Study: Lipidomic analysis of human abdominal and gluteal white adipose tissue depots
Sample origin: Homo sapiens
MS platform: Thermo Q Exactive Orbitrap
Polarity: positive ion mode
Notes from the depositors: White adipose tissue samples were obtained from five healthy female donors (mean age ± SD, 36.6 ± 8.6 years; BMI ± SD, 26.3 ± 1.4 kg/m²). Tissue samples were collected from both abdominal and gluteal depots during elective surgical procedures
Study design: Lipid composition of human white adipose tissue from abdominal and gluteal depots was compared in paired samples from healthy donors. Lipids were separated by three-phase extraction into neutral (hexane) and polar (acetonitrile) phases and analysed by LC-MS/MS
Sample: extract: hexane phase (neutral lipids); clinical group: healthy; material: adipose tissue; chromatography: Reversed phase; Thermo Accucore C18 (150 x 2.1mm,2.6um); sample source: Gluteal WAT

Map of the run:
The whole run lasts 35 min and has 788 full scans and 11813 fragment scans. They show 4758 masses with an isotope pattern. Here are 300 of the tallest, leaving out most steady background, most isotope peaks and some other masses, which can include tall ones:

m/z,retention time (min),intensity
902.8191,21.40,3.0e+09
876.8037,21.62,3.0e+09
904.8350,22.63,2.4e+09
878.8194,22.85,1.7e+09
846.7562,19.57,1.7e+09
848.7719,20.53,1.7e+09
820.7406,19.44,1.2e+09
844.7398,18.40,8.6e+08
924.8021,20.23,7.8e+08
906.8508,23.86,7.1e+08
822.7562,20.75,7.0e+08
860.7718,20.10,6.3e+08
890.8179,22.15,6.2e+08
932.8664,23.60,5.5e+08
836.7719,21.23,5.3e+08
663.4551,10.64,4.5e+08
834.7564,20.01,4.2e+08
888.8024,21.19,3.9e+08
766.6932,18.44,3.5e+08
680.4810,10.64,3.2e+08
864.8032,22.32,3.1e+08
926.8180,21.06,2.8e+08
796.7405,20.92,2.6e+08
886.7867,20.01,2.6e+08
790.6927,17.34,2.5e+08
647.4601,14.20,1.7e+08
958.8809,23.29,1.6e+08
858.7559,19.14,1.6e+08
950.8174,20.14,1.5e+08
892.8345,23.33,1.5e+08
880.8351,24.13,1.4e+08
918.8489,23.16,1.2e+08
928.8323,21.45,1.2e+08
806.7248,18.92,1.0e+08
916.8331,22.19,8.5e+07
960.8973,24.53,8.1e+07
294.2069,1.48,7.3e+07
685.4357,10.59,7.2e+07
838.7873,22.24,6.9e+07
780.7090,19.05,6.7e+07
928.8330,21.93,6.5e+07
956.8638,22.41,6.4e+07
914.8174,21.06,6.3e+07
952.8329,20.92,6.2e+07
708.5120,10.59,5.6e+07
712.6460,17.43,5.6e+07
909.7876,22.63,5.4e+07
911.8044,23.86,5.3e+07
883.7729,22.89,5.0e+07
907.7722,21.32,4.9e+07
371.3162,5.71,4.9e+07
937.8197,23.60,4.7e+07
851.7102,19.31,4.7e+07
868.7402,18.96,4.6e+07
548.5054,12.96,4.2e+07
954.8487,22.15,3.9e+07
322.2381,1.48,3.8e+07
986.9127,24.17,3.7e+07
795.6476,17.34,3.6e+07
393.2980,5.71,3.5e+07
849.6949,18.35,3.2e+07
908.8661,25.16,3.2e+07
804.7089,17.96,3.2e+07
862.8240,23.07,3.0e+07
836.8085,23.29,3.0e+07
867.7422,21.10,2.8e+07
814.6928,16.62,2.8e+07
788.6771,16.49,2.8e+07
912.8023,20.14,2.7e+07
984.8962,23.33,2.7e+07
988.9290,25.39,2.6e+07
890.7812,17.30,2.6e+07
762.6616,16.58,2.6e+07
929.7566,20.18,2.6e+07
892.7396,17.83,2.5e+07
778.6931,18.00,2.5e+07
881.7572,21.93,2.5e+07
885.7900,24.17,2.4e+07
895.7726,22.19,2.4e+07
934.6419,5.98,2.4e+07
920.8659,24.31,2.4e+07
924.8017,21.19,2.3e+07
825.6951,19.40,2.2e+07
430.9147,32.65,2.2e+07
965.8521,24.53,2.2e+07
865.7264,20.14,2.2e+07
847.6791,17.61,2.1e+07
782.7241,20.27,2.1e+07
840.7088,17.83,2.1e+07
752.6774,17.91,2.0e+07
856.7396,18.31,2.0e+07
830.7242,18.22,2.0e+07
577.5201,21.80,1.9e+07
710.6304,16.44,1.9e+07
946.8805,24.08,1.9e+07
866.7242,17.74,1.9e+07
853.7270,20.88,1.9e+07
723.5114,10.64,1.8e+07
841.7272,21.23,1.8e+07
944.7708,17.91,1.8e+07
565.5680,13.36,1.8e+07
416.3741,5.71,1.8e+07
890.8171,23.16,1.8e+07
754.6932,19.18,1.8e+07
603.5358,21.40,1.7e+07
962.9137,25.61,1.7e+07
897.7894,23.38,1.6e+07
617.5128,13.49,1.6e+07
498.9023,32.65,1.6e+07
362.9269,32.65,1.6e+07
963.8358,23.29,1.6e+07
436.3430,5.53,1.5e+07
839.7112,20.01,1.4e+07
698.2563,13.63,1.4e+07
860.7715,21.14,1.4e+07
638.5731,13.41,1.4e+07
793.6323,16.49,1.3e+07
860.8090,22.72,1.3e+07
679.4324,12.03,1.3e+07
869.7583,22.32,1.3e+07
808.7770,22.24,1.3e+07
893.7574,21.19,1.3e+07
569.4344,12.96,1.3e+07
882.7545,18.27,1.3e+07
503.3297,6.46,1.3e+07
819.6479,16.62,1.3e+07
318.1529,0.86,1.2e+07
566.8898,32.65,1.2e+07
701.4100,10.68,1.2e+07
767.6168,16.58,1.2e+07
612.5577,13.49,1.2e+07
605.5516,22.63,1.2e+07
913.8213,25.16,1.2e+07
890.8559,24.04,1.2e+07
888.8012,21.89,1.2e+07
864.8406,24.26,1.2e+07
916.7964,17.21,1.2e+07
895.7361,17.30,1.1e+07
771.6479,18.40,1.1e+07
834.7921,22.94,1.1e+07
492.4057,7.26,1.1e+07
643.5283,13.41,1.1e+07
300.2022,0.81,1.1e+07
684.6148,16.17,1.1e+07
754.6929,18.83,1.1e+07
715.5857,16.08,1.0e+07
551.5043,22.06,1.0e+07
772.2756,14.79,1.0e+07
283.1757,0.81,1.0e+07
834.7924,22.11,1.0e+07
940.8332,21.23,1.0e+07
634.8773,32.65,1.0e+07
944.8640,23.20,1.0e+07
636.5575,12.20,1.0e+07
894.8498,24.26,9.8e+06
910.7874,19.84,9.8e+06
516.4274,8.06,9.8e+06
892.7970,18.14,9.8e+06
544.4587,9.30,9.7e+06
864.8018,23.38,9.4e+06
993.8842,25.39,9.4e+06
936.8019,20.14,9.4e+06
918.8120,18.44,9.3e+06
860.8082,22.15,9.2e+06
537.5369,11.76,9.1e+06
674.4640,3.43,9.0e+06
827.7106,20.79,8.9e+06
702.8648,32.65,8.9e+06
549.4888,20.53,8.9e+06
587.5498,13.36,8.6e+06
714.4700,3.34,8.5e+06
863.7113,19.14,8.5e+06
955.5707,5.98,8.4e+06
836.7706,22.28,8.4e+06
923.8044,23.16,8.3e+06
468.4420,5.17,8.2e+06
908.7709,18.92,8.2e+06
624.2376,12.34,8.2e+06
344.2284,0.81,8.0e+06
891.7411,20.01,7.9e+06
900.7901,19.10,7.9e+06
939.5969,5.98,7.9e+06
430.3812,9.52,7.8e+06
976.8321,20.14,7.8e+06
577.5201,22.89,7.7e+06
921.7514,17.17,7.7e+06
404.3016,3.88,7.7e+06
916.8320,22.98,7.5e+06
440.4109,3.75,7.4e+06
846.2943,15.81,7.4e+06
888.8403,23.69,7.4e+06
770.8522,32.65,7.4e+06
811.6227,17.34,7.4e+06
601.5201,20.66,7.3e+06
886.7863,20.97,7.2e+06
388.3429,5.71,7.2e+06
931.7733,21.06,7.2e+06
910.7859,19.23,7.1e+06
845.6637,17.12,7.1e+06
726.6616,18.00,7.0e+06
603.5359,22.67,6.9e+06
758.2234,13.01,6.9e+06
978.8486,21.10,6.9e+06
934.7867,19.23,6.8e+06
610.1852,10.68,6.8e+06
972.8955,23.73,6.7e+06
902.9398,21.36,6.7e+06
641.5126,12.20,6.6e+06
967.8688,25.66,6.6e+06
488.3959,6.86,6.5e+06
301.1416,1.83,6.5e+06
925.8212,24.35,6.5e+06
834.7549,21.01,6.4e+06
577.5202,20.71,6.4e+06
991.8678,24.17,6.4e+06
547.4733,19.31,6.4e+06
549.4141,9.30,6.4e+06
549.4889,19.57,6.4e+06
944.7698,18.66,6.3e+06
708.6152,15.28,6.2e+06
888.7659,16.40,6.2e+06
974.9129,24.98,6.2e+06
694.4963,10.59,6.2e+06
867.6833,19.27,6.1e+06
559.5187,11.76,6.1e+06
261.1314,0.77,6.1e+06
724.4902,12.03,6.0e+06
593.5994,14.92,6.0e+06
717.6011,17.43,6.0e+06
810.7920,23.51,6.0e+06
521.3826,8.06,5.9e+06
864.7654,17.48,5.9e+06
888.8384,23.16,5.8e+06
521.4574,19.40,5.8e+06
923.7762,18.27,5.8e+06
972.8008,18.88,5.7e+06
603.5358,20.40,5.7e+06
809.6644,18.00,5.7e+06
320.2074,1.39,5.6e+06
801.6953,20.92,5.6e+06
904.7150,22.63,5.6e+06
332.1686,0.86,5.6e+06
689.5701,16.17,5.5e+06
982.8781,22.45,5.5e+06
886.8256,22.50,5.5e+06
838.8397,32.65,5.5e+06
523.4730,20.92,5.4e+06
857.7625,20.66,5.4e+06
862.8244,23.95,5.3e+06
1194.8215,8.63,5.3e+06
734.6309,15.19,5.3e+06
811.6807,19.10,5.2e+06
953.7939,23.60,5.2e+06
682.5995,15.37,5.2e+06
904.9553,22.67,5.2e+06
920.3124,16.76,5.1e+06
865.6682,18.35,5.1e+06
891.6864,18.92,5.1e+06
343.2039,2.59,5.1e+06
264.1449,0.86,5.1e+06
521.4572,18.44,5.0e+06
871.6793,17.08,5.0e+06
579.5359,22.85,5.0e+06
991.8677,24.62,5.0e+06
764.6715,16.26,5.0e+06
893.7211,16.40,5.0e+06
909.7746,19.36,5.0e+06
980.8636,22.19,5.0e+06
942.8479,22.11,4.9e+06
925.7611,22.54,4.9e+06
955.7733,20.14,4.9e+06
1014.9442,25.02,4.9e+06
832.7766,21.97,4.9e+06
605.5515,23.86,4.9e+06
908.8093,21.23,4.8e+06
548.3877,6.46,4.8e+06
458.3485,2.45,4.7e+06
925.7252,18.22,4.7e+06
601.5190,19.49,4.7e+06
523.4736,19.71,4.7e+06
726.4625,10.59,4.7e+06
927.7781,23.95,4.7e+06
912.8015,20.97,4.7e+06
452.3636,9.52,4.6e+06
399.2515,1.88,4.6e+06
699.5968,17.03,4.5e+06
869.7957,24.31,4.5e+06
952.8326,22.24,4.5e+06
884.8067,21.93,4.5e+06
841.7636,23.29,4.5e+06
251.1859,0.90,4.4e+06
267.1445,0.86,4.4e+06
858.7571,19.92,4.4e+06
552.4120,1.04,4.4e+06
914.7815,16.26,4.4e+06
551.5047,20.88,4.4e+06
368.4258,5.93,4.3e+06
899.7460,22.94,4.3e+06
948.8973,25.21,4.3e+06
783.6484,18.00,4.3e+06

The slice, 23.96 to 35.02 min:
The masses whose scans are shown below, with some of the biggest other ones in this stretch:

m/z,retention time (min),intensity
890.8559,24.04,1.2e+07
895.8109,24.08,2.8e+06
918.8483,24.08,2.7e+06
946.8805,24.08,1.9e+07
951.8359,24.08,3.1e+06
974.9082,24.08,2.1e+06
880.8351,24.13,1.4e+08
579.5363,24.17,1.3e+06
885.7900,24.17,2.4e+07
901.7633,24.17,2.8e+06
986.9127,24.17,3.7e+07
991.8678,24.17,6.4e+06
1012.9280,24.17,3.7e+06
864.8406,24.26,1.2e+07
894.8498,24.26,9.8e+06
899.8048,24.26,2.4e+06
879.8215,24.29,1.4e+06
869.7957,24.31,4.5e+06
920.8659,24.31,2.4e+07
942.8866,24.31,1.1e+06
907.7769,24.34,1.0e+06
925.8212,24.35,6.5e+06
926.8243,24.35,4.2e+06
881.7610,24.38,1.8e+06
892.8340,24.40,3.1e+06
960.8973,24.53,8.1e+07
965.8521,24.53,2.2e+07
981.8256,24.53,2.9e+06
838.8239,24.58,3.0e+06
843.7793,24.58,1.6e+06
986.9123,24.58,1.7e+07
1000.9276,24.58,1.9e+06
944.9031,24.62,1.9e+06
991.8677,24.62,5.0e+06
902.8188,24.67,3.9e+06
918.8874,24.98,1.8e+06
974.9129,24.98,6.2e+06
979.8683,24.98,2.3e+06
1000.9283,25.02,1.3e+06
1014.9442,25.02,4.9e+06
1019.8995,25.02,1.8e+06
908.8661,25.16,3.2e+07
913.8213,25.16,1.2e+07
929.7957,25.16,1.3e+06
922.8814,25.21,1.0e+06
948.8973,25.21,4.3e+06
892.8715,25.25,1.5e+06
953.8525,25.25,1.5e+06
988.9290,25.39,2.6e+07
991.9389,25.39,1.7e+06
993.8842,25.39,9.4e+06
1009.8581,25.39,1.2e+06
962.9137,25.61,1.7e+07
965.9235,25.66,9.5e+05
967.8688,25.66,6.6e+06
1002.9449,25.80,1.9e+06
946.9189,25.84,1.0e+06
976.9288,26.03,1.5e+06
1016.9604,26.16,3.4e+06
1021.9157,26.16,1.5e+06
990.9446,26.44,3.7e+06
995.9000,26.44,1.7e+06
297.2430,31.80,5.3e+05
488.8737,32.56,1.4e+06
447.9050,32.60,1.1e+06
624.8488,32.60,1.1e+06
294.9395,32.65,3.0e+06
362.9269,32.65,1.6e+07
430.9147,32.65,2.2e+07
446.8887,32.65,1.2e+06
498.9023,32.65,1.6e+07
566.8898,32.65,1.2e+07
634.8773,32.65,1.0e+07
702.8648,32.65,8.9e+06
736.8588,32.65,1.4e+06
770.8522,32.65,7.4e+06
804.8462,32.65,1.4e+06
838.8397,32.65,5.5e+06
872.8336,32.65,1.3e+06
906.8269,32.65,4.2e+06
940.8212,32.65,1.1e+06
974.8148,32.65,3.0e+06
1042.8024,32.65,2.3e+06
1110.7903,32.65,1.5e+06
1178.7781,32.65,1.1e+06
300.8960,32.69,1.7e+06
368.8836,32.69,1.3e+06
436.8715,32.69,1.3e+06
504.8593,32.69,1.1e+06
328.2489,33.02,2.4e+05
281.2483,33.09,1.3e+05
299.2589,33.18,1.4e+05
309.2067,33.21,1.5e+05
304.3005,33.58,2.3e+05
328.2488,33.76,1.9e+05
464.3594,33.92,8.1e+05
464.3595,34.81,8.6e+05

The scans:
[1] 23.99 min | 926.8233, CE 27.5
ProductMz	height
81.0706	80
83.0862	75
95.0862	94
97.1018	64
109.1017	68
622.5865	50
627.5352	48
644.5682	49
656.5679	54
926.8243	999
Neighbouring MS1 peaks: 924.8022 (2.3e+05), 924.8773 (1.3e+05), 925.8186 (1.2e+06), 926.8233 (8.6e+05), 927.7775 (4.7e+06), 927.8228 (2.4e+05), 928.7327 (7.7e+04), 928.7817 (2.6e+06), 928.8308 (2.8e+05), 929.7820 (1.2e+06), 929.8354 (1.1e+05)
By mass alone: 109.1017 C8H13+, 97.1018 C7H13+, 95.0862 C7H11+, 83.0862 C6H11+, 81.0706 C6H9+.

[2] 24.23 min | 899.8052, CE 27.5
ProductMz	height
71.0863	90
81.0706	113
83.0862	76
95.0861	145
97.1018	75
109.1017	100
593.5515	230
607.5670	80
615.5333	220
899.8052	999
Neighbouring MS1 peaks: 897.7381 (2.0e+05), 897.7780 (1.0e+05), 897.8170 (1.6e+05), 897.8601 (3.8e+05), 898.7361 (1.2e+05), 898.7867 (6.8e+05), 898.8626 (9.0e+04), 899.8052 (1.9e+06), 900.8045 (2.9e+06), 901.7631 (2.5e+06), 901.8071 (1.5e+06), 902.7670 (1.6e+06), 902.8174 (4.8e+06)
By mass alone: 109.1017 C8H13+, 97.1018 C7H13+, 95.0861 C7H11+, 83.0862 C6H11+, 81.0706 C6H9+, 71.0863 C5H11+.

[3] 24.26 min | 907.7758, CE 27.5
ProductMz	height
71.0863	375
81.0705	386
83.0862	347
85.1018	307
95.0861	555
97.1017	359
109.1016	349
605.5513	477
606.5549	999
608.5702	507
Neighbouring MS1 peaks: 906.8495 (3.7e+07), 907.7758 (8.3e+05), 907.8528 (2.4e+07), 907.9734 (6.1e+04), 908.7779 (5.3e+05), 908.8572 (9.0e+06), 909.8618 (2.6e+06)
By mass alone: 109.1016 C8H13+, 97.1017 C7H13+, 95.0861 C7H11+, 85.1018 C6H13+, 83.0862 C6H11+, 81.0705 C6H9+, 71.0863 C5H11+. The spectrum may be mixed.

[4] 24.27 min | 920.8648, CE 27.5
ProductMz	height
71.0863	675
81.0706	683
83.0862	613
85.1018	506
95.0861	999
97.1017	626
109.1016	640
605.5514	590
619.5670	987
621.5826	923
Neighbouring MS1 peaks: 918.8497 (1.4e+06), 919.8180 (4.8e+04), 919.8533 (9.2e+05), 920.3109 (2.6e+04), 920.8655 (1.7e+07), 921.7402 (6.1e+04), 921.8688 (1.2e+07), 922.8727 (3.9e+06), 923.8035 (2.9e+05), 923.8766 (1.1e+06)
triacylglycerol; TG 55:1; C58H110O6; [M+NH4]+. Only the total of carbons and double bonds is known.
Fragment ions: m/z 621.5826 C40H77O4+ | m/z 619.5670 C40H75O4+ | m/z 605.5514 C39H73O4+ | m/z 109.1016 C8H13+ | m/z 97.1017 C7H13+ | m/z 95.0861 C7H11+ | m/z 85.1018 C6H13+ | m/z 83.0862 C6H11+ | m/z 81.0706 C6H9+ | m/z 71.0863 C5H11+

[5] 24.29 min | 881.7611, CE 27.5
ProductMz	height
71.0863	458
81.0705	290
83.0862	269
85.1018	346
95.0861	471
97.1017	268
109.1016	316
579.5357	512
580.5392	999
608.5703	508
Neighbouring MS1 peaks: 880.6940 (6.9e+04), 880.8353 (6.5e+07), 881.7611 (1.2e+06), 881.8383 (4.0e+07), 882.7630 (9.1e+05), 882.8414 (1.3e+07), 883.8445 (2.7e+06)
Ion formula probably C55H102NaO6+. This scan alone may not settle the call. The spectrum may be mixed.
Fragment ions: m/z 109.1016 C8H13+ | m/z 97.1017 C7H13+ | m/z 95.0861 C7H11+ | m/z 85.1018 C6H13+ | m/z 83.0862 C6H11+ | m/z 81.0705 C6H9+ | m/z 71.0863 C5H11+

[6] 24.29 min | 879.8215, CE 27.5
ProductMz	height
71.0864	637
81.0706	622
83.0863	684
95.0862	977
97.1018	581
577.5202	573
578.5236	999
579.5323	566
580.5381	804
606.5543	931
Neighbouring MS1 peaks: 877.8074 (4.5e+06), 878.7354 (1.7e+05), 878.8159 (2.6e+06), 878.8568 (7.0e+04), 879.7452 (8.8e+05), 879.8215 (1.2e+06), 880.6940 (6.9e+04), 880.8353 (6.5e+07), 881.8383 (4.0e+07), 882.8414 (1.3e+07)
By mass alone: 97.1018 C7H13+, 95.0862 C7H11+, 83.0863 C6H11+, 81.0706 C6H9+, 71.0864 C5H11+.

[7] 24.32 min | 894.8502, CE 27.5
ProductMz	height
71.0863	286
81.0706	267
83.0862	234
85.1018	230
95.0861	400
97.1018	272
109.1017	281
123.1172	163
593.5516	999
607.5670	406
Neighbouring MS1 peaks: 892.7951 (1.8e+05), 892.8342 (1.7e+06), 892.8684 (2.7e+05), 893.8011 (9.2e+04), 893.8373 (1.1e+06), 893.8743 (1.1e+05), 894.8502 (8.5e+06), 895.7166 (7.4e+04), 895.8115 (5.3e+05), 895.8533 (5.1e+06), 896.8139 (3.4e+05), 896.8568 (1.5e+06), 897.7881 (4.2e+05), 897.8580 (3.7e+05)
triacylglycerol; TG 53:0; C56H108O6; [M+NH4]+.
Fragment ions: m/z 607.5670 C39H75O4+ | m/z 593.5516 C38H73O4+ | m/z 109.1017 C8H13+ | m/z 97.1018 C7H13+ | m/z 95.0861 C7H11+ | m/z 85.1018 C6H13+ | m/z 83.0862 C6H11+ | m/z 81.0706 C6H9+ | m/z 71.0863 C5H11+

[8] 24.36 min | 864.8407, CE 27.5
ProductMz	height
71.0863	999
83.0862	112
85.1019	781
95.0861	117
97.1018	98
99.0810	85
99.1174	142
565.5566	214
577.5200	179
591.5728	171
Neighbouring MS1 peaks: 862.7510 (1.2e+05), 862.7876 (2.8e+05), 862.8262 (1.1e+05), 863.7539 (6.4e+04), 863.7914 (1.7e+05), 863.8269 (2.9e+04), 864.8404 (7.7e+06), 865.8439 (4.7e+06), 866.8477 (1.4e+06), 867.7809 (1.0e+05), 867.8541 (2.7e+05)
Ion formula probably C55H110NO5+.
Fragment ions: m/z 591.5728 C39H75O3+ | m/z 565.5566 C37H73O3+ | m/z 99.1174 C7H15+ | m/z 99.0810 C6H11O+ | m/z 97.1018 C7H13+ | m/z 95.0861 C7H11+ | m/z 85.1019 C6H13+ | m/z 83.0862 C6H11+ | m/z 71.0863 C5H11+

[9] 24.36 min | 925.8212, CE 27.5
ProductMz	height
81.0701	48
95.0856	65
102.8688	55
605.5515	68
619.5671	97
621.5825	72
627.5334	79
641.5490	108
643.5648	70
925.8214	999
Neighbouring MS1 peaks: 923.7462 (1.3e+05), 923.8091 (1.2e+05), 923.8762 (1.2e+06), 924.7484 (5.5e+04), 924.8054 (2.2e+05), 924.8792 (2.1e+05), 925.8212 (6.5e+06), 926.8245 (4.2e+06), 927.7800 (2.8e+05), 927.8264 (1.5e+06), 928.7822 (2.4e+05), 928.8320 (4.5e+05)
Appears at about the same time as scan 4, and the two masses fit one molecule, C58H110O6, as [M+NH4]+ there and [M+Na]+ here. The ion is then C58H110NaO6+.
Fragment ions: m/z 925.8214 C58H110NaO6+ (precursor) | m/z 643.5648 C40H76NaO4+ | m/z 641.5490 C40H74NaO4+ | m/z 627.5334 C39H72NaO4+ | m/z 95.0856 C7H11+ | m/z 81.0701 C6H9+

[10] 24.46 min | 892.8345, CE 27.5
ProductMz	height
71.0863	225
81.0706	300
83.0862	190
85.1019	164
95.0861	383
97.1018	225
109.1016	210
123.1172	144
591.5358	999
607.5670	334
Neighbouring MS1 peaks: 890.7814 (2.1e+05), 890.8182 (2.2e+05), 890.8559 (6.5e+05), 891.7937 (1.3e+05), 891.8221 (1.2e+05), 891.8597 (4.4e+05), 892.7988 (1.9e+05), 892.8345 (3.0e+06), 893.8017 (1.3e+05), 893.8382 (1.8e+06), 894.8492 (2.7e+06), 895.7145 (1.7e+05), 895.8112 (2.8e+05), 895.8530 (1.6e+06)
triacylglycerol; TG 53:1; C56H106O6; [M+NH4]+.
Fragment ions: m/z 607.5670 C39H75O4+ | m/z 591.5358 C38H71O4+ | m/z 109.1016 C8H13+ | m/z 97.1018 C7H13+ | m/z 95.0861 C7H11+ | m/z 85.1019 C6H13+ | m/z 83.0862 C6H11+ | m/z 81.0706 C6H9+ | m/z 71.0863 C5H11+

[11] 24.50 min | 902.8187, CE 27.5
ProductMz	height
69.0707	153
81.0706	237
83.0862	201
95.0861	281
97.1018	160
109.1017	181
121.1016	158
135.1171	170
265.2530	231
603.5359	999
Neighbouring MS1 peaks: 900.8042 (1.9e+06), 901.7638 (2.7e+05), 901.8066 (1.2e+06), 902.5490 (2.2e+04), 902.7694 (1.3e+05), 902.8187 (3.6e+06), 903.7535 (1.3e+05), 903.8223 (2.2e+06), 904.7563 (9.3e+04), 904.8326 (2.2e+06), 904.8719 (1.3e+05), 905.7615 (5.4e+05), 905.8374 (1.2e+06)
C57H108NO6+; most likely C57H104O6 as [M+NH4]+. No structure assigned.
Fragment ions: m/z 603.5359 C39H71O4+ | m/z 265.2530 C18H33O+ | m/z 109.1017 C8H13+ | m/z 97.1018 C7H13+ | m/z 95.0861 C7H11+ | m/z 83.0862 C6H11+ | m/z 81.0706 C6H9+ | m/z 69.0707 C5H9+

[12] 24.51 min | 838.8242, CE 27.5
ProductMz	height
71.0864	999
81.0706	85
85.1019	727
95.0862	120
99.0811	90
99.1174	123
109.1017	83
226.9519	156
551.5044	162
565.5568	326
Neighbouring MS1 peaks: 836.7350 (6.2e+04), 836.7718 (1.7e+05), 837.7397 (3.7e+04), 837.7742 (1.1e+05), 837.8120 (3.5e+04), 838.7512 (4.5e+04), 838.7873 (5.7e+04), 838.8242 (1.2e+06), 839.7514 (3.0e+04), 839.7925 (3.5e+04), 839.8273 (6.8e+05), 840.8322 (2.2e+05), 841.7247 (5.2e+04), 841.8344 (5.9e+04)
Ion formula probably C53H108NO5+.
Fragment ions: m/z 565.5568 C37H73O3+ | m/z 109.1017 C8H13+ | m/z 99.1174 C7H15+ | m/z 99.0811 C6H11O+ | m/z 95.0862 C7H11+ | m/z 85.1019 C6H13+ | m/z 81.0706 C6H9+ | m/z 71.0864 C5H11+

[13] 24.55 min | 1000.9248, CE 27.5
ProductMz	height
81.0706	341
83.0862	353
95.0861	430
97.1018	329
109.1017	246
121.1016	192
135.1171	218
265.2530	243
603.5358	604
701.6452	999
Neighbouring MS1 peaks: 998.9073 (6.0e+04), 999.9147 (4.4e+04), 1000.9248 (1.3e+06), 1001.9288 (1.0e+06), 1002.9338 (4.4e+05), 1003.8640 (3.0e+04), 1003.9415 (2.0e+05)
[M+NH4]+ of TG 61:3, C64H118O6 (rule-based lipid annotation).
Fragment ions: m/z 701.6452 C46H85O4+ | m/z 603.5358 C39H71O4+ | m/z 265.2530 C18H33O+ | m/z 109.1017 C8H13+ | m/z 97.1018 C7H13+ | m/z 95.0861 C7H11+ | m/z 83.0862 C6H11+ | m/z 81.0706 C6H9+

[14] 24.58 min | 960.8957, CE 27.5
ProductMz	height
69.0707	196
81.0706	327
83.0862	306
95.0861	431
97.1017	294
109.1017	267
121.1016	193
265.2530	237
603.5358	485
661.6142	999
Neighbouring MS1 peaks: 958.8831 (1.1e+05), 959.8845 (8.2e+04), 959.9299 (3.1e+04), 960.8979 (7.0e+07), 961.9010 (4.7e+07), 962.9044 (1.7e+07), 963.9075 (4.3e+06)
Level 3: TG 58:2 | C61H114O6 | [M+NH4]+. Sum composition; the individual chains are not resolved.
Fragment ions: m/z 661.6142 C43H81O4+ | m/z 603.5358 C39H71O4+ | m/z 265.2530 C18H33O+ | m/z 109.1017 C8H13+ | m/z 97.1017 C7H13+ | m/z 95.0861 C7H11+ | m/z 83.0862 C6H11+ | m/z 81.0706 C6H9+ | m/z 69.0707 C5H9+

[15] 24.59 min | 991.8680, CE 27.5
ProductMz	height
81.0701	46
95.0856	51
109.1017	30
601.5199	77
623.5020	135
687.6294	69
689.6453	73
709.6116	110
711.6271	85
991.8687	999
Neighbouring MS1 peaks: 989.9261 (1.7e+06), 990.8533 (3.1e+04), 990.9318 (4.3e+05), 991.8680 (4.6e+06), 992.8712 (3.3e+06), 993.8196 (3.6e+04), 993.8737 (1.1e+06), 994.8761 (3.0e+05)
Ion formula probably C63H116NaO6+.
Fragment ions: m/z 991.8687 C63H116NaO6+ (precursor) | m/z 711.6271 C45H84NaO4+ | m/z 709.6116 C45H82NaO4+ | m/z 687.6294 C43H84NaO4+ | m/z 623.5020 C39H68NaO4+ | m/z 109.1017 C8H13+ | m/z 95.0856 C7H11+ | m/z 81.0701 C6H9+

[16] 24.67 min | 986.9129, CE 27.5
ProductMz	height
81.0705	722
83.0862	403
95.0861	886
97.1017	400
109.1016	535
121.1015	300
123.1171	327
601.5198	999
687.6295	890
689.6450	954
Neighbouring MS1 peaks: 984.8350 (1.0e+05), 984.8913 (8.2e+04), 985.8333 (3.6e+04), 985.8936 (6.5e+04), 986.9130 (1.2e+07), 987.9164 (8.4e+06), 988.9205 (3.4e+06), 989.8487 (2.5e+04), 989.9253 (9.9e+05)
triacylglycerol; TG 60:3; C63H116O6; [M+NH4]+. Sum composition; the individual chains are not resolved.
Fragment ions: m/z 687.6295 C45H83O4+ | m/z 601.5198 C39H69O4+ | m/z 109.1016 C8H13+ | m/z 97.1017 C7H13+ | m/z 95.0861 C7H11+ | m/z 83.0862 C6H11+ | m/z 81.0705 C6H9+

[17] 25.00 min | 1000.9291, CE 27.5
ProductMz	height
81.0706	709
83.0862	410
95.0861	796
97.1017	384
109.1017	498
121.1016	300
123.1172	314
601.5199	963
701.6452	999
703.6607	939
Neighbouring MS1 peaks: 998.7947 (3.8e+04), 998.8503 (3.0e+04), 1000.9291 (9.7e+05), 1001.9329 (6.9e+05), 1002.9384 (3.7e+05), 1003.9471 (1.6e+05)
triacylglycerol; TG 61:3; C64H118O6; [M+NH4]+. Only the total of carbons and double bonds is known.
Fragment ions: m/z 701.6452 C46H85O4+ | m/z 601.5199 C39H69O4+ | m/z 109.1017 C8H13+ | m/z 97.1017 C7H13+ | m/z 95.0861 C7H11+ | m/z 83.0862 C6H11+ | m/z 81.0706 C6H9+

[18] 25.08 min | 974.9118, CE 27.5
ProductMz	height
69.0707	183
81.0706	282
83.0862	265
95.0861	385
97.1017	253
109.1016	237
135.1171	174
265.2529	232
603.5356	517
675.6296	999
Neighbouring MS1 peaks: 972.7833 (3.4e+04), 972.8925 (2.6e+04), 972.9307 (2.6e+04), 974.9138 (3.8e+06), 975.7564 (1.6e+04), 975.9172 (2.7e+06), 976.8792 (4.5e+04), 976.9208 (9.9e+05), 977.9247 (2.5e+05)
Level 3: TG 59:2 | C62H116O6 | [M+NH4]+.
Fragment ions: m/z 675.6296 C44H83O4+ | m/z 603.5356 C39H71O4+ | m/z 265.2529 C18H33O+ | m/z 109.1016 C8H13+ | m/z 97.1017 C7H13+ | m/z 95.0861 C7H11+ | m/z 83.0862 C6H11+ | m/z 81.0706 C6H9+ | m/z 69.0707 C5H9+

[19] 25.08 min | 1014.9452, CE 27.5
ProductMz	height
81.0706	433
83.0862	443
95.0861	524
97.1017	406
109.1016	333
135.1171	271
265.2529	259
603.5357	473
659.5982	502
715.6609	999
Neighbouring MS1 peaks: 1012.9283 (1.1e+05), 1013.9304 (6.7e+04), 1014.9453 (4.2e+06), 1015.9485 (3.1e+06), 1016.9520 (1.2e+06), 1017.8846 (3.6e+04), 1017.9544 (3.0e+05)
Lipid: TG 62:3 (C65H120O6, [M+NH4]+).
Fragment ions: m/z 715.6609 C47H87O4+ | m/z 659.5982 C43H79O4+ | m/z 603.5357 C39H71O4+ | m/z 265.2529 C18H33O+ | m/z 109.1016 C8H13+ | m/z 97.1017 C7H13+ | m/z 95.0861 C7H11+ | m/z 83.0862 C6H11+ | m/z 81.0706 C6H9+

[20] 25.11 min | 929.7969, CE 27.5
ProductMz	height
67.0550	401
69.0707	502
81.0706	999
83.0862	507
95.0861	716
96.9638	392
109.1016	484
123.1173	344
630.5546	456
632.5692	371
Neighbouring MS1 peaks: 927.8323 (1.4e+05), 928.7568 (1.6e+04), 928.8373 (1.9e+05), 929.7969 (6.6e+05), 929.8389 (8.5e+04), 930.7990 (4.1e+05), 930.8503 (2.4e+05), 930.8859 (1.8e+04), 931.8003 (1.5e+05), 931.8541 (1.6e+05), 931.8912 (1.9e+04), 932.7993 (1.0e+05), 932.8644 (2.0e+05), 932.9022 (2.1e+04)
Ion formula probably C57H110KO6+.
Fragment ions: m/z 109.1016 C8H13+ | m/z 95.0861 C7H11+ | m/z 83.0862 C6H11+ | m/z 81.0706 C6H9+ | m/z 69.0707 C5H9+ | m/z 67.0550 C5H7+

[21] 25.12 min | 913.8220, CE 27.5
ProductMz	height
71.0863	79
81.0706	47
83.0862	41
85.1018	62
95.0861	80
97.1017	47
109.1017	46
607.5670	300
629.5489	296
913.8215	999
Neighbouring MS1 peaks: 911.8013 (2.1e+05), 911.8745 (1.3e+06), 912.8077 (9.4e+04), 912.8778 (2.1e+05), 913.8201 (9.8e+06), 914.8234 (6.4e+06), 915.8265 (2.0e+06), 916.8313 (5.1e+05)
Elutes with scan 20, and the two masses fit one molecule, C57H110O6, as [M+K]+ there and [M+Na]+ here. The ion is then C57H110NaO6+.
Fragment ions: m/z 913.8215 C57H110NaO6+ (precursor) | m/z 629.5489 C39H74NaO4+ | m/z 109.1017 C8H13+ | m/z 97.1017 C7H13+ | m/z 95.0861 C7H11+ | m/z 85.1018 C6H13+ | m/z 83.0862 C6H11+ | m/z 81.0706 C6H9+ | m/z 71.0863 C5H11+

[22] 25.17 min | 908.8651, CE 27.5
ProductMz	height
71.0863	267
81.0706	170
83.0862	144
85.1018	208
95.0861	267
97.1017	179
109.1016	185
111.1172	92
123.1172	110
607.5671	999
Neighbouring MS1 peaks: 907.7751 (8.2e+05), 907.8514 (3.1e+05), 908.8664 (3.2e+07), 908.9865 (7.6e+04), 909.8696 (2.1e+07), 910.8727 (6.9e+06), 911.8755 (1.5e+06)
Appears at about the same time as scan 20, and together they fit one molecule, C57H110O6, as [M+K]+ there and [M+NH4]+ here. Level 3: TG 54:0 | C57H110O6 | [M+NH4]+.
Fragment ions: m/z 607.5671 C39H75O4+ | m/z 111.1172 C8H15+ | m/z 109.1016 C8H13+ | m/z 97.1017 C7H13+ | m/z 95.0861 C7H11+ | m/z 85.1018 C6H13+ | m/z 83.0862 C6H11+ | m/z 81.0706 C6H9+ | m/z 71.0863 C5H11+

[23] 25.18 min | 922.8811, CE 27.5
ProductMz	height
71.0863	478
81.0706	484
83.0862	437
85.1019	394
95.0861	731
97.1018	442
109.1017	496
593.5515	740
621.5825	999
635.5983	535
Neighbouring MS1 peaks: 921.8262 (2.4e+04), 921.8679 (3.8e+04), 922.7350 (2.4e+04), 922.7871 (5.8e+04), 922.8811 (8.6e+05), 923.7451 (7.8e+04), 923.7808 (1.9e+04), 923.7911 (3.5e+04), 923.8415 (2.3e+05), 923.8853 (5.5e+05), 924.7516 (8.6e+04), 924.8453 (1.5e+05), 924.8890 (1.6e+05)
Level 3: TG 55:0 | C58H112O6 | [M+NH4]+.
Fragment ions: m/z 635.5983 C41H79O4+ | m/z 621.5825 C40H77O4+ | m/z 593.5515 C38H73O4+ | m/z 109.1017 C8H13+ | m/z 97.1018 C7H13+ | m/z 95.0861 C7H11+ | m/z 85.1019 C6H13+ | m/z 83.0862 C6H11+ | m/z 81.0706 C6H9+ | m/z 71.0863 C5H11+

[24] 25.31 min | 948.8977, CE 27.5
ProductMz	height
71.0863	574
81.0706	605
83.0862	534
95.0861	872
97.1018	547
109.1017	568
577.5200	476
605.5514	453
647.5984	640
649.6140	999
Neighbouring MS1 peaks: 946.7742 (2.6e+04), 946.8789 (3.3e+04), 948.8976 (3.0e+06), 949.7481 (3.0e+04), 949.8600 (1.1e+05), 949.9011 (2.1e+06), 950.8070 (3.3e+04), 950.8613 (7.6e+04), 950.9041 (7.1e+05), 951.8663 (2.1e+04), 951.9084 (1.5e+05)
[M+NH4]+ of TG 57:1, C60H114O6 (rule-based lipid annotation). Only the total of carbons and double bonds is known.
Fragment ions: m/z 649.6140 C42H81O4+ | m/z 647.5984 C42H79O4+ | m/z 605.5514 C39H73O4+ | m/z 577.5200 C37H69O4+ | m/z 109.1017 C8H13+ | m/z 97.1018 C7H13+ | m/z 95.0861 C7H11+ | m/z 83.0862 C6H11+ | m/z 81.0706 C6H9+ | m/z 71.0863 C5H11+

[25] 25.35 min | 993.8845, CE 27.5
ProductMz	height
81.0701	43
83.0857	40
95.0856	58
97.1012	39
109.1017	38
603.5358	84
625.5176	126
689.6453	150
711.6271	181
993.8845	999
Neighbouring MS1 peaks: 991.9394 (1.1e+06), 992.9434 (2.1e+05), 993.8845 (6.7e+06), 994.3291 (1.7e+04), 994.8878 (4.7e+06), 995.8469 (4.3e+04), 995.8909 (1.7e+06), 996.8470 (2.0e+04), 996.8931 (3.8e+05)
C63H118NaO6+; most likely C63H118O6 as [M+Na]+. No structure assigned. Class: Glycerolipids.
Fragment ions: m/z 993.8845 C63H118NaO6+ (precursor) | m/z 711.6271 C45H84NaO4+ | m/z 625.5176 C39H70NaO4+ | m/z 109.1017 C8H13+ | m/z 97.1012 C7H13+ | m/z 95.0856 C7H11+ | m/z 83.0857 C6H11+ | m/z 81.0701 C6H9+

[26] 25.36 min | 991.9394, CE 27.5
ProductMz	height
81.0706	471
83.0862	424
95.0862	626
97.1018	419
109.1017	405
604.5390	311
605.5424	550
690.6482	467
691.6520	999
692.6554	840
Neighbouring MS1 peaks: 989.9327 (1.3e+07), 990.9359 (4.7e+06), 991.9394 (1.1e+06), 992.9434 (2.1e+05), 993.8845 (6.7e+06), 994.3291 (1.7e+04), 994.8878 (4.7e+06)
The ion is C62H123N2O6+. This ion alone may not settle the call.
Fragment ions: m/z 605.5424 C38H71NO4+• | m/z 109.1017 C8H13+ | m/z 97.1018 C7H13+ | m/z 95.0862 C7H11+ | m/z 83.0862 C6H11+ | m/z 81.0706 C6H9+

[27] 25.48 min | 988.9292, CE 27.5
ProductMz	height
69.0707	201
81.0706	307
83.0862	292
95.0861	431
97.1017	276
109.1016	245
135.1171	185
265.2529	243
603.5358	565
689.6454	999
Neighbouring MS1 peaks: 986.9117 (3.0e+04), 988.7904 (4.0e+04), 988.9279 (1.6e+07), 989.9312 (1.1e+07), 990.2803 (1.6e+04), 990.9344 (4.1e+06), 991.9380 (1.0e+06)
Comes out with scan 25, and together they fit one molecule, C63H118O6, as [M+Na]+ there and [M+NH4]+ here. triacylglycerol; TG 60:2; C63H118O6; [M+NH4]+.
Fragment ions: m/z 689.6454 C45H85O4+ | m/z 603.5358 C39H71O4+ | m/z 265.2529 C18H33O+ | m/z 109.1016 C8H13+ | m/z 97.1017 C7H13+ | m/z 95.0861 C7H11+ | m/z 83.0862 C6H11+ | m/z 81.0706 C6H9+ | m/z 69.0707 C5H9+

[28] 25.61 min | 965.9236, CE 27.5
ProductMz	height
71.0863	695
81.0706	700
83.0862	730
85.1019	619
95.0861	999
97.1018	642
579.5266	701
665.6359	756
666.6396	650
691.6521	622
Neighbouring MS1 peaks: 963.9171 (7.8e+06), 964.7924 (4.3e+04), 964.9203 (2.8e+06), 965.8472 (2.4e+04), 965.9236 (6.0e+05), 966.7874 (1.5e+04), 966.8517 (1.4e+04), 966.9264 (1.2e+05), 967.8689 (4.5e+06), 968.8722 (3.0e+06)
The ion is C60H121N2O6+. This ion alone may not settle the call.
Fragment ions: m/z 97.1018 C7H13+ | m/z 95.0861 C7H11+ | m/z 85.1019 C6H13+ | m/z 83.0862 C6H11+ | m/z 81.0706 C6H9+ | m/z 71.0863 C5H11+

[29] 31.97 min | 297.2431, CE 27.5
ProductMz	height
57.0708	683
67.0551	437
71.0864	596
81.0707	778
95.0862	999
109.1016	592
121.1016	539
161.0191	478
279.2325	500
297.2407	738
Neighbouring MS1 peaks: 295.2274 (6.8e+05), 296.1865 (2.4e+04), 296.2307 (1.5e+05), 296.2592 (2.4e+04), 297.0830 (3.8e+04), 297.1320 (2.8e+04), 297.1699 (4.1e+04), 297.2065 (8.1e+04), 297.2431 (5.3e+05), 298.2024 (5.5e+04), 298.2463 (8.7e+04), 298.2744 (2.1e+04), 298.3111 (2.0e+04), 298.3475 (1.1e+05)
Mass differences fit H2O to 279.2325. By mass alone: 109.1016 C8H13+, 95.0862 C7H11+, 81.0707 C6H9+, 71.0864 C5H11+, 67.0551 C5H7+.

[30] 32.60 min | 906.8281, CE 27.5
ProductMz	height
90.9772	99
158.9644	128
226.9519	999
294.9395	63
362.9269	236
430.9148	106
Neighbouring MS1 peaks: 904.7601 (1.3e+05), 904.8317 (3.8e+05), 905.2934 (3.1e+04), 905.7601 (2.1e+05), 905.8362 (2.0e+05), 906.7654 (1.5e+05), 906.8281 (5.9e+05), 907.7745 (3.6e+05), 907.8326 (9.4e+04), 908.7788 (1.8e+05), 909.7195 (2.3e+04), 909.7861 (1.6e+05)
Reads as salt cluster ion.

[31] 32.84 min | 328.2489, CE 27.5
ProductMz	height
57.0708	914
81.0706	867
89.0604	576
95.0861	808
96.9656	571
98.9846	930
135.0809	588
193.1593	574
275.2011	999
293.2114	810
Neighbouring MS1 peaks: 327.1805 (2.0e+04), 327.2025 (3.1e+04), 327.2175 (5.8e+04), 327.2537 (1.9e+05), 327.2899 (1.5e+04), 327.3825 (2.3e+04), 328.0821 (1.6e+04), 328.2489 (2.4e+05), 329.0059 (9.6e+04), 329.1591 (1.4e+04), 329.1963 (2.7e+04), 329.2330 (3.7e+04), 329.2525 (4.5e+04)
The ion is C18H34NO4+.
Fragment ions: m/z 275.2011 C18H27O2+ loss of 2 H2O + NH3 | m/z 193.1593 C13H21O+ loss of C5H13NO3 | m/z 135.0809 C9H11O+ | m/z 95.0861 C7H11+ | m/z 81.0706 C6H9+ | m/z 57.0708 C4H9+

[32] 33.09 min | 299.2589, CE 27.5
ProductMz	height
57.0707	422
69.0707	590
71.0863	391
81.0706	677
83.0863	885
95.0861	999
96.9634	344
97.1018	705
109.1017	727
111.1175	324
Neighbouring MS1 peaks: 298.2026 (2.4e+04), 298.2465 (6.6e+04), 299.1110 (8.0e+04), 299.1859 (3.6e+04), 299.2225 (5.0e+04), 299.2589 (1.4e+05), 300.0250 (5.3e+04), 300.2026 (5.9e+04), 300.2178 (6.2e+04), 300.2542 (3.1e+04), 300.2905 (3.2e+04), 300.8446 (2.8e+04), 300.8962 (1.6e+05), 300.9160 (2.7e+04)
The ion is C18H35O3+.
Fragment ions: m/z 111.1175 C8H15+ loss of C10H20O3 | m/z 109.1017 C8H13+ loss of C10H22O3 | m/z 97.1018 C7H13+ | m/z 95.0861 C7H11+ | m/z 83.0863 C6H11+ | m/z 81.0706 C6H9+ | m/z 71.0863 C5H11+ | m/z 69.0707 C5H9+ | m/z 57.0707 C4H9+

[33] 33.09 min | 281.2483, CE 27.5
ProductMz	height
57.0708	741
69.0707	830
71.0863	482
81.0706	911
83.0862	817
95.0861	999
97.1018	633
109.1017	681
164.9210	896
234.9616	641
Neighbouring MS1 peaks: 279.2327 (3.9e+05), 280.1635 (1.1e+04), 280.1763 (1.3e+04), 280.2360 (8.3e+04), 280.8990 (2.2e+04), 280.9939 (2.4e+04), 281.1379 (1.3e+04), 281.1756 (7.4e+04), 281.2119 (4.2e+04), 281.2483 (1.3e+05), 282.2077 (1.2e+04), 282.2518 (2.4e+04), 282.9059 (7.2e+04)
The ion is C18H33O2+.
Fragment ions: m/z 109.1017 C8H13+ loss of C10H20O2 | m/z 97.1018 C7H13+ loss of C11H20O2 | m/z 95.0861 C7H11+ loss of C11H22O2 | m/z 83.0862 C6H11+ loss of C12H22O2 | m/z 81.0706 C6H9+ | m/z 71.0863 C5H11+ | m/z 69.0707 C5H9+ | m/z 57.0708 C4H9+

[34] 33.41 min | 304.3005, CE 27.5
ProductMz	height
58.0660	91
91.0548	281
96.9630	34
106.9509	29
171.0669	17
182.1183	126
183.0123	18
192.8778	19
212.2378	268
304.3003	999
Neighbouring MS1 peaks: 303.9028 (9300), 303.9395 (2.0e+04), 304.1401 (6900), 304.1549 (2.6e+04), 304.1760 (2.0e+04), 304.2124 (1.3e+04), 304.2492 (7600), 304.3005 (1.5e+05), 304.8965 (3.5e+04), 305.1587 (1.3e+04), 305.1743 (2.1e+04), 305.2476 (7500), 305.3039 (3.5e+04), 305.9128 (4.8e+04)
Benzododecinium, CCCCCCCCCCCC[N+](C)(C)Cc1ccccc1 or a close isomer (C21H38N, [M]+).
Fragment ions: m/z 304.3003 C21H38N+ (precursor) | m/z 212.2378 C14H30N+ loss of C7H8 | m/z 91.0548 C7H7+ | m/z 58.0660 C3H8N+

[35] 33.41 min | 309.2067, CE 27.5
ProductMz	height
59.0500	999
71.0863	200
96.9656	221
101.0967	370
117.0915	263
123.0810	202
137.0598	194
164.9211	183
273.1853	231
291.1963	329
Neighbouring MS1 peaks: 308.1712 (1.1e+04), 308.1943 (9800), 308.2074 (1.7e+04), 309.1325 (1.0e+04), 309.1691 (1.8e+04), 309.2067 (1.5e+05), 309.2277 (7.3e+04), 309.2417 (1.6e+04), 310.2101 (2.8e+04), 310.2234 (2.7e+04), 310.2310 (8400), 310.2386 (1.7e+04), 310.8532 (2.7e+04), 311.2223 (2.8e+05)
Ion formula probably C18H29O4+.
Fragment ions: m/z 291.1963 C18H27O3+ loss of H2O | m/z 273.1853 C18H25O2+ loss of 2 H2O | m/z 137.0598 C8H9O2+ loss of C10H20O2 | m/z 123.0810 C8H11O+ loss of C10H18O3 | m/z 117.0915 C6H13O2+ loss of C12H16O2 | m/z 101.0967 C6H13O+ | m/z 71.0863 C5H11+ | m/z 59.0500 C3H7O+

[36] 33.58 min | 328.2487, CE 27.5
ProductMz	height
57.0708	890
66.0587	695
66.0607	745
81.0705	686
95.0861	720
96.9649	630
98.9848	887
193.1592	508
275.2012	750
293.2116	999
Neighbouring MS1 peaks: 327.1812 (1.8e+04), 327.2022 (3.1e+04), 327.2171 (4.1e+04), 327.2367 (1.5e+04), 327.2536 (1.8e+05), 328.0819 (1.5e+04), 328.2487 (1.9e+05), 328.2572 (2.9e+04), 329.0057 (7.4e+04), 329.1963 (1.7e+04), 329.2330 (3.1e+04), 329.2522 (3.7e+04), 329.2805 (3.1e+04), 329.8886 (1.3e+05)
C18H34NO4+; most likely C18H30O4 as [M+NH4]+. No structure assigned.
Fragment ions: m/z 293.2116 C18H29O3+ loss of H2O + NH3 | m/z 275.2012 C18H27O2+ loss of 2 H2O + NH3 | m/z 193.1592 C13H21O+ loss of C5H13NO3 | m/z 95.0861 C7H11+ | m/z 81.0705 C6H9+ | m/z 57.0708 C4H9+

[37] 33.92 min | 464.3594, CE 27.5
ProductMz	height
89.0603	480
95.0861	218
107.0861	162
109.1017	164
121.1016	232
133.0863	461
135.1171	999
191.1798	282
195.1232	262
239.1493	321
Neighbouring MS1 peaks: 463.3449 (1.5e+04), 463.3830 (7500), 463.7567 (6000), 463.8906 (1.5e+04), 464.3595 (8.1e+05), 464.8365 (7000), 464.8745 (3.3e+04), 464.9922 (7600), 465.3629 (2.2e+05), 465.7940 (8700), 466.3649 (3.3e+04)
Best formula C24H46O7 as [M+NH4]+; not identified further.
Fragment ions: m/z 239.1493 C10H23O6+ | m/z 195.1232 C8H19O5+ | m/z 191.1798 C14H23+ | m/z 109.1017 C8H13+ | m/z 107.0861 C8H11+ | m/z 95.0861 C7H11+

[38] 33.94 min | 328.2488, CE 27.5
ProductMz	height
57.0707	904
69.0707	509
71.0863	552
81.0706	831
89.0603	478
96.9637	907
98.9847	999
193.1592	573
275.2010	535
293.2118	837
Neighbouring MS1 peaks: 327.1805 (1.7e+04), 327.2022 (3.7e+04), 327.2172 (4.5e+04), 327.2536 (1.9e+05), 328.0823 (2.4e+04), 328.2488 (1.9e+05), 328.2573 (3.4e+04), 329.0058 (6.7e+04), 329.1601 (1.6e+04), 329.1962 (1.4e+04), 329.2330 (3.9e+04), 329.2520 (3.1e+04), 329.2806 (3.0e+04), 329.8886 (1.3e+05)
Ion formula probably C18H34NO4+.
Chance of each structure for C18H33NO4 [M+H]+: 10-nitrooleic acid, CCCCCCCCC(=CCCCCCCCC(=O)O)[N+](=O)[O-] (0.22) | 9-nitrooctadecenoic acid, CCCCCCCCC=C(CCCCCCCC(=O)O)[N+](=O)[O-] (0.08) | something else (0.70)
Fragment ions: m/z 293.2118 C18H29O3+ loss of H2O + NH3 | m/z 275.2010 C18H27O2+ loss of 2 H2O + NH3 | m/z 193.1592 C13H21O+ loss of C5H13NO3 | m/z 81.0706 C6H9+ | m/z 71.0863 C5H11+ | m/z 69.0707 C5H9+ | m/z 57.0707 C4H9+

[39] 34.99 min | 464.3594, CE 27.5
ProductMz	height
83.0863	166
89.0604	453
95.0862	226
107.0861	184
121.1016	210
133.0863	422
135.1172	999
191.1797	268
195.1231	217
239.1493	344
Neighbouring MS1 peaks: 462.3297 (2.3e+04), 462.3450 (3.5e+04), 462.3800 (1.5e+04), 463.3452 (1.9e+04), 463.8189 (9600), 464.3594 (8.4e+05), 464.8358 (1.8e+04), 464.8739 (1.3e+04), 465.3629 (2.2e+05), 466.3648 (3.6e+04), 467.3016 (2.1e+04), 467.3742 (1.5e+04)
Ion C24H50NO7+; neutral C24H46O7, RDBE 2; structure open.
Fragment ions: m/z 239.1493 C10H23O6+ | m/z 195.1231 C8H19O5+ | m/z 191.1797 C14H23+ | m/z 107.0861 C8H11+ | m/z 95.0862 C7H11+ | m/z 83.0863 C6H11+

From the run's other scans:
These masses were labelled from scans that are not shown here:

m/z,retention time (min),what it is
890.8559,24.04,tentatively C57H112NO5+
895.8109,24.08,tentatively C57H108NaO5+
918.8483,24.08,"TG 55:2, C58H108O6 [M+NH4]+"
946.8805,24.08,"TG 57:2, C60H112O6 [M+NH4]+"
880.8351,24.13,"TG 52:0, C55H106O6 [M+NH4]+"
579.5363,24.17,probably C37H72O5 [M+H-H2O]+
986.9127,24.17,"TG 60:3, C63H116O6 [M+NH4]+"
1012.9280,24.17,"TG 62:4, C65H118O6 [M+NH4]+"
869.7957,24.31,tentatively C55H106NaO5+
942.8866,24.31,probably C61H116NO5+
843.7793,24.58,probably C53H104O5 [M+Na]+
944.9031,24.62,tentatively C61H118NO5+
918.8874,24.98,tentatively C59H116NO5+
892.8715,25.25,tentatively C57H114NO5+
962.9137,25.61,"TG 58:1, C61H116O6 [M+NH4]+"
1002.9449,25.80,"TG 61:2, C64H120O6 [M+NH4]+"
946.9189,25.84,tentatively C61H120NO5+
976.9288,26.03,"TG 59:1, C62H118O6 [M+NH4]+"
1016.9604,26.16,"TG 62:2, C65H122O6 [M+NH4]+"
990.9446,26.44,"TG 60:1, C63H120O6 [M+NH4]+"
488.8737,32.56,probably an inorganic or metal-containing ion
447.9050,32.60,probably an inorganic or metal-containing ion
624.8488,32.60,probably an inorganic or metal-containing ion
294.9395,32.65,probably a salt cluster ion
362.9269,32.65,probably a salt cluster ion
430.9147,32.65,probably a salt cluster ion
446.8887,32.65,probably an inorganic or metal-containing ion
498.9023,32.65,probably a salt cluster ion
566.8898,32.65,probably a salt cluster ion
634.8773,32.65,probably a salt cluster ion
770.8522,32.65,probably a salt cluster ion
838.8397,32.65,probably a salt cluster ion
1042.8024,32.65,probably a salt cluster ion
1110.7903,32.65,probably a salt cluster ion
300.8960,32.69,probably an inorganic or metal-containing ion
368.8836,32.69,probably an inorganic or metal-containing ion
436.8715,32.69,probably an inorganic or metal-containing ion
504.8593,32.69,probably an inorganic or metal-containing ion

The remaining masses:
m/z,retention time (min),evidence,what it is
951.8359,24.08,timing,probably [M+Na]+ of the molecule that gives 946.8805 (TG 57:2)
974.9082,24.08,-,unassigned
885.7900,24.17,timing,probably [M+Na]+ of the molecule that gives 880.8351 (TG 52:0)
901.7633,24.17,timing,probably [M+K]+ of the molecule that gives 880.8351 (TG 52:0)
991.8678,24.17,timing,probably [M+Na]+ of the molecule that gives 986.9127 (TG 60:3)
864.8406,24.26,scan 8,tentatively C55H110NO5+
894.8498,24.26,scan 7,"TG 53:0, C56H108O6 [M+NH4]+"
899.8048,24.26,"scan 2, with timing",probably [M+Na]+ of the molecule that gives 894.8498 (TG 53:0)
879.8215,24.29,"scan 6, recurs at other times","unassigned (perhaps background, or a peak's tail)"
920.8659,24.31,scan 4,"TG 55:1, C58H110O6 [M+NH4]+"
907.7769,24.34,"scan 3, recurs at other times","unassigned (perhaps background, or a peak's tail)"
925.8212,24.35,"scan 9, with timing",probably [M+Na]+ of the molecule that gives 920.8659 (TG 55:1)
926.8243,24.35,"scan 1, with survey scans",probably an isotope peak of 925.8212
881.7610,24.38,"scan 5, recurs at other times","tentatively C55H102NaO6+ (the spectrum may be mixed) (perhaps background, or a peak's tail)"
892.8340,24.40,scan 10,"TG 53:1, C56H106O6 [M+NH4]+"
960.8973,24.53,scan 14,"TG 58:2, C61H114O6 [M+NH4]+"
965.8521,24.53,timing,probably [M+Na]+ of the molecule that gives 960.8973 (TG 58:2)
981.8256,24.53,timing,probably [M+K]+ of the molecule that gives 960.8973 (TG 58:2)
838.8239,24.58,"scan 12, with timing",probably [M+NH4]+ of the molecule that gives 843.7793 (C53H104O5)
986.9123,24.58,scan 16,"TG 60:3, C63H116O6 [M+NH4]+"
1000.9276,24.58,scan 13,"TG 61:3, C64H118O6 [M+NH4]+"
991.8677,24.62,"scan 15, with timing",probably [M+Na]+ of the molecule that gives 986.9123 (TG 60:3)
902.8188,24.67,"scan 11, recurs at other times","probably C57H104O6 [M+NH4]+ (perhaps background, or a peak's tail)"
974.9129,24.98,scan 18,"TG 59:2, C62H116O6 [M+NH4]+"
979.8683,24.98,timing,probably [M+Na]+ of the molecule that gives 974.9129 (TG 59:2)
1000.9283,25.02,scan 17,"TG 61:3, C64H118O6 [M+NH4]+"
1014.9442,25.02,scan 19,"TG 62:3, C65H120O6 [M+NH4]+"
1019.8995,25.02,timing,probably [M+Na]+ of the molecule that gives 1014.9442 (TG 62:3)
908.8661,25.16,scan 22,"TG 54:0, C57H110O6 [M+NH4]+"
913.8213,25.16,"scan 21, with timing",probably [M+Na]+ of the molecule that gives 908.8661 (TG 54:0)
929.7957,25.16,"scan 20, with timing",probably [M+K]+ of the molecule that gives 908.8661 (TG 54:0)
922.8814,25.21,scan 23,"TG 55:0, C58H112O6 [M+NH4]+"
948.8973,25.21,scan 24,"TG 57:1, C60H114O6 [M+NH4]+"
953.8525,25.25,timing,probably [M+Na]+ of the molecule that gives 948.8973 (TG 57:1)
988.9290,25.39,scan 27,"TG 60:2, C63H118O6 [M+NH4]+"
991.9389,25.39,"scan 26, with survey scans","probably an isotope peak of 988.9290, and not the ion that its scan alone suggests"
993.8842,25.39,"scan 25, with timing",probably [M+Na]+ of the molecule that gives 988.9290 (TG 60:2)
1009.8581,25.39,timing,probably [M+K]+ of the molecule that gives 988.9290 (TG 60:2)
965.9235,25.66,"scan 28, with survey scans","probably an isotope peak of 962.9137, and not the ion that its scan alone suggests"
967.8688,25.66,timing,probably [M+Na]+ of the molecule that gives 962.9137 (TG 58:1)
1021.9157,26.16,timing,probably [M+Na]+ of the molecule that gives 1016.9604 (TG 62:2)
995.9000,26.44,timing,probably [M+Na]+ of the molecule that gives 990.9446 (TG 60:1)
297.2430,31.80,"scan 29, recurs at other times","unassigned (perhaps background, or a peak's tail)"
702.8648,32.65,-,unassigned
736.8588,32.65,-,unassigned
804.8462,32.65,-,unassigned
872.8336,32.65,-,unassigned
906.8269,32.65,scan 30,probably a salt cluster ion
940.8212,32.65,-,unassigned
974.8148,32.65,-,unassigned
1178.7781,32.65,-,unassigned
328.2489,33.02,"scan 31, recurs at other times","C18H34NO4+ (perhaps background, or a peak's tail)"
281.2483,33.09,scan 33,C18H33O2+
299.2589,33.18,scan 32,C18H35O3+
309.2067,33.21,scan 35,tentatively C18H29O4+
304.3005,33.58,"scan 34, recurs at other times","Benzododecinium or an isomer, C21H38N [M]+, usually a lab contaminant (perhaps background, or a peak's tail)"
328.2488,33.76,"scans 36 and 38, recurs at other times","probably C18H30O4 [M+NH4]+ (perhaps background, or a peak's tail)"
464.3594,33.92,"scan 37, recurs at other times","probably C24H46O7 [M+NH4]+ (perhaps background, or a peak's tail)"
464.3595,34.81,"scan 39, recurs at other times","C24H50NO7+ (perhaps background, or a peak's tail)"

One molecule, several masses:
- At 24.08 min, 2 masses probably come from one molecule, TG 57:2 (C60H112O6): 946.8805 [M+NH4]+ and 951.8359 [M+Na]+.
- At 24.13 min, 3 masses probably come from one molecule, TG 52:0 (C55H106O6): 880.8351 [M+NH4]+, 885.7900 [M+Na]+ and 901.7633 [M+K]+.
- At 24.17 min, 2 masses probably come from one molecule, TG 60:3 (C63H116O6): 986.9127 [M+NH4]+ and 991.8678 [M+Na]+.
- At 24.26 min, 2 masses probably come from one molecule, TG 53:0 (C56H108O6): 894.8498 [M+NH4]+ and 899.8048 [M+Na]+.
- At 24.31 min, 2 masses probably come from one molecule, TG 55:1 (C58H110O6): 920.8659 [M+NH4]+ and 925.8212 [M+Na]+.
- At 24.53 min, 3 masses probably come from one molecule, TG 58:2 (C61H114O6): 960.8973 [M+NH4]+, 965.8521 [M+Na]+ and 981.8256 [M+K]+.
- At 24.58 min, 2 masses probably come from one molecule, TG 60:3 (C63H116O6): 986.9123 [M+NH4]+ and 991.8677 [M+Na]+.
- At 24.58 min, 2 masses probably come from one molecule, C53H104O5: 843.7793 [M+Na]+ and 838.8239 [M+NH4]+.
- At 24.98 min, 2 masses probably come from one molecule, TG 59:2 (C62H116O6): 974.9129 [M+NH4]+ and 979.8683 [M+Na]+.
- At 25.02 min, 2 masses probably come from one molecule, TG 62:3 (C65H120O6): 1014.9442 [M+NH4]+ and 1019.8995 [M+Na]+.
- At 25.16 min, 3 masses probably come from one molecule, TG 54:0 (C57H110O6): 908.8661 [M+NH4]+, 913.8213 [M+Na]+ and 929.7957 [M+K]+.
- At 25.21 min, 2 masses probably come from one molecule, TG 57:1 (C60H114O6): 948.8973 [M+NH4]+ and 953.8525 [M+Na]+.
- At 25.39 min, 3 masses probably come from one molecule, TG 60:2 (C63H118O6): 988.9290 [M+NH4]+, 993.8842 [M+Na]+ and 1009.8581 [M+K]+.
- At 25.61 min, 2 masses probably come from one molecule, TG 58:1 (C61H116O6): 962.9137 [M+NH4]+ and 967.8688 [M+Na]+.
- At 26.16 min, 2 masses probably come from one molecule, TG 62:2 (C65H122O6): 1016.9604 [M+NH4]+ and 1021.9157 [M+Na]+.
- At 26.44 min, 2 masses probably come from one molecule, TG 60:1 (C63H120O6): 990.9446 [M+NH4]+ and 995.9000 [M+Na]+.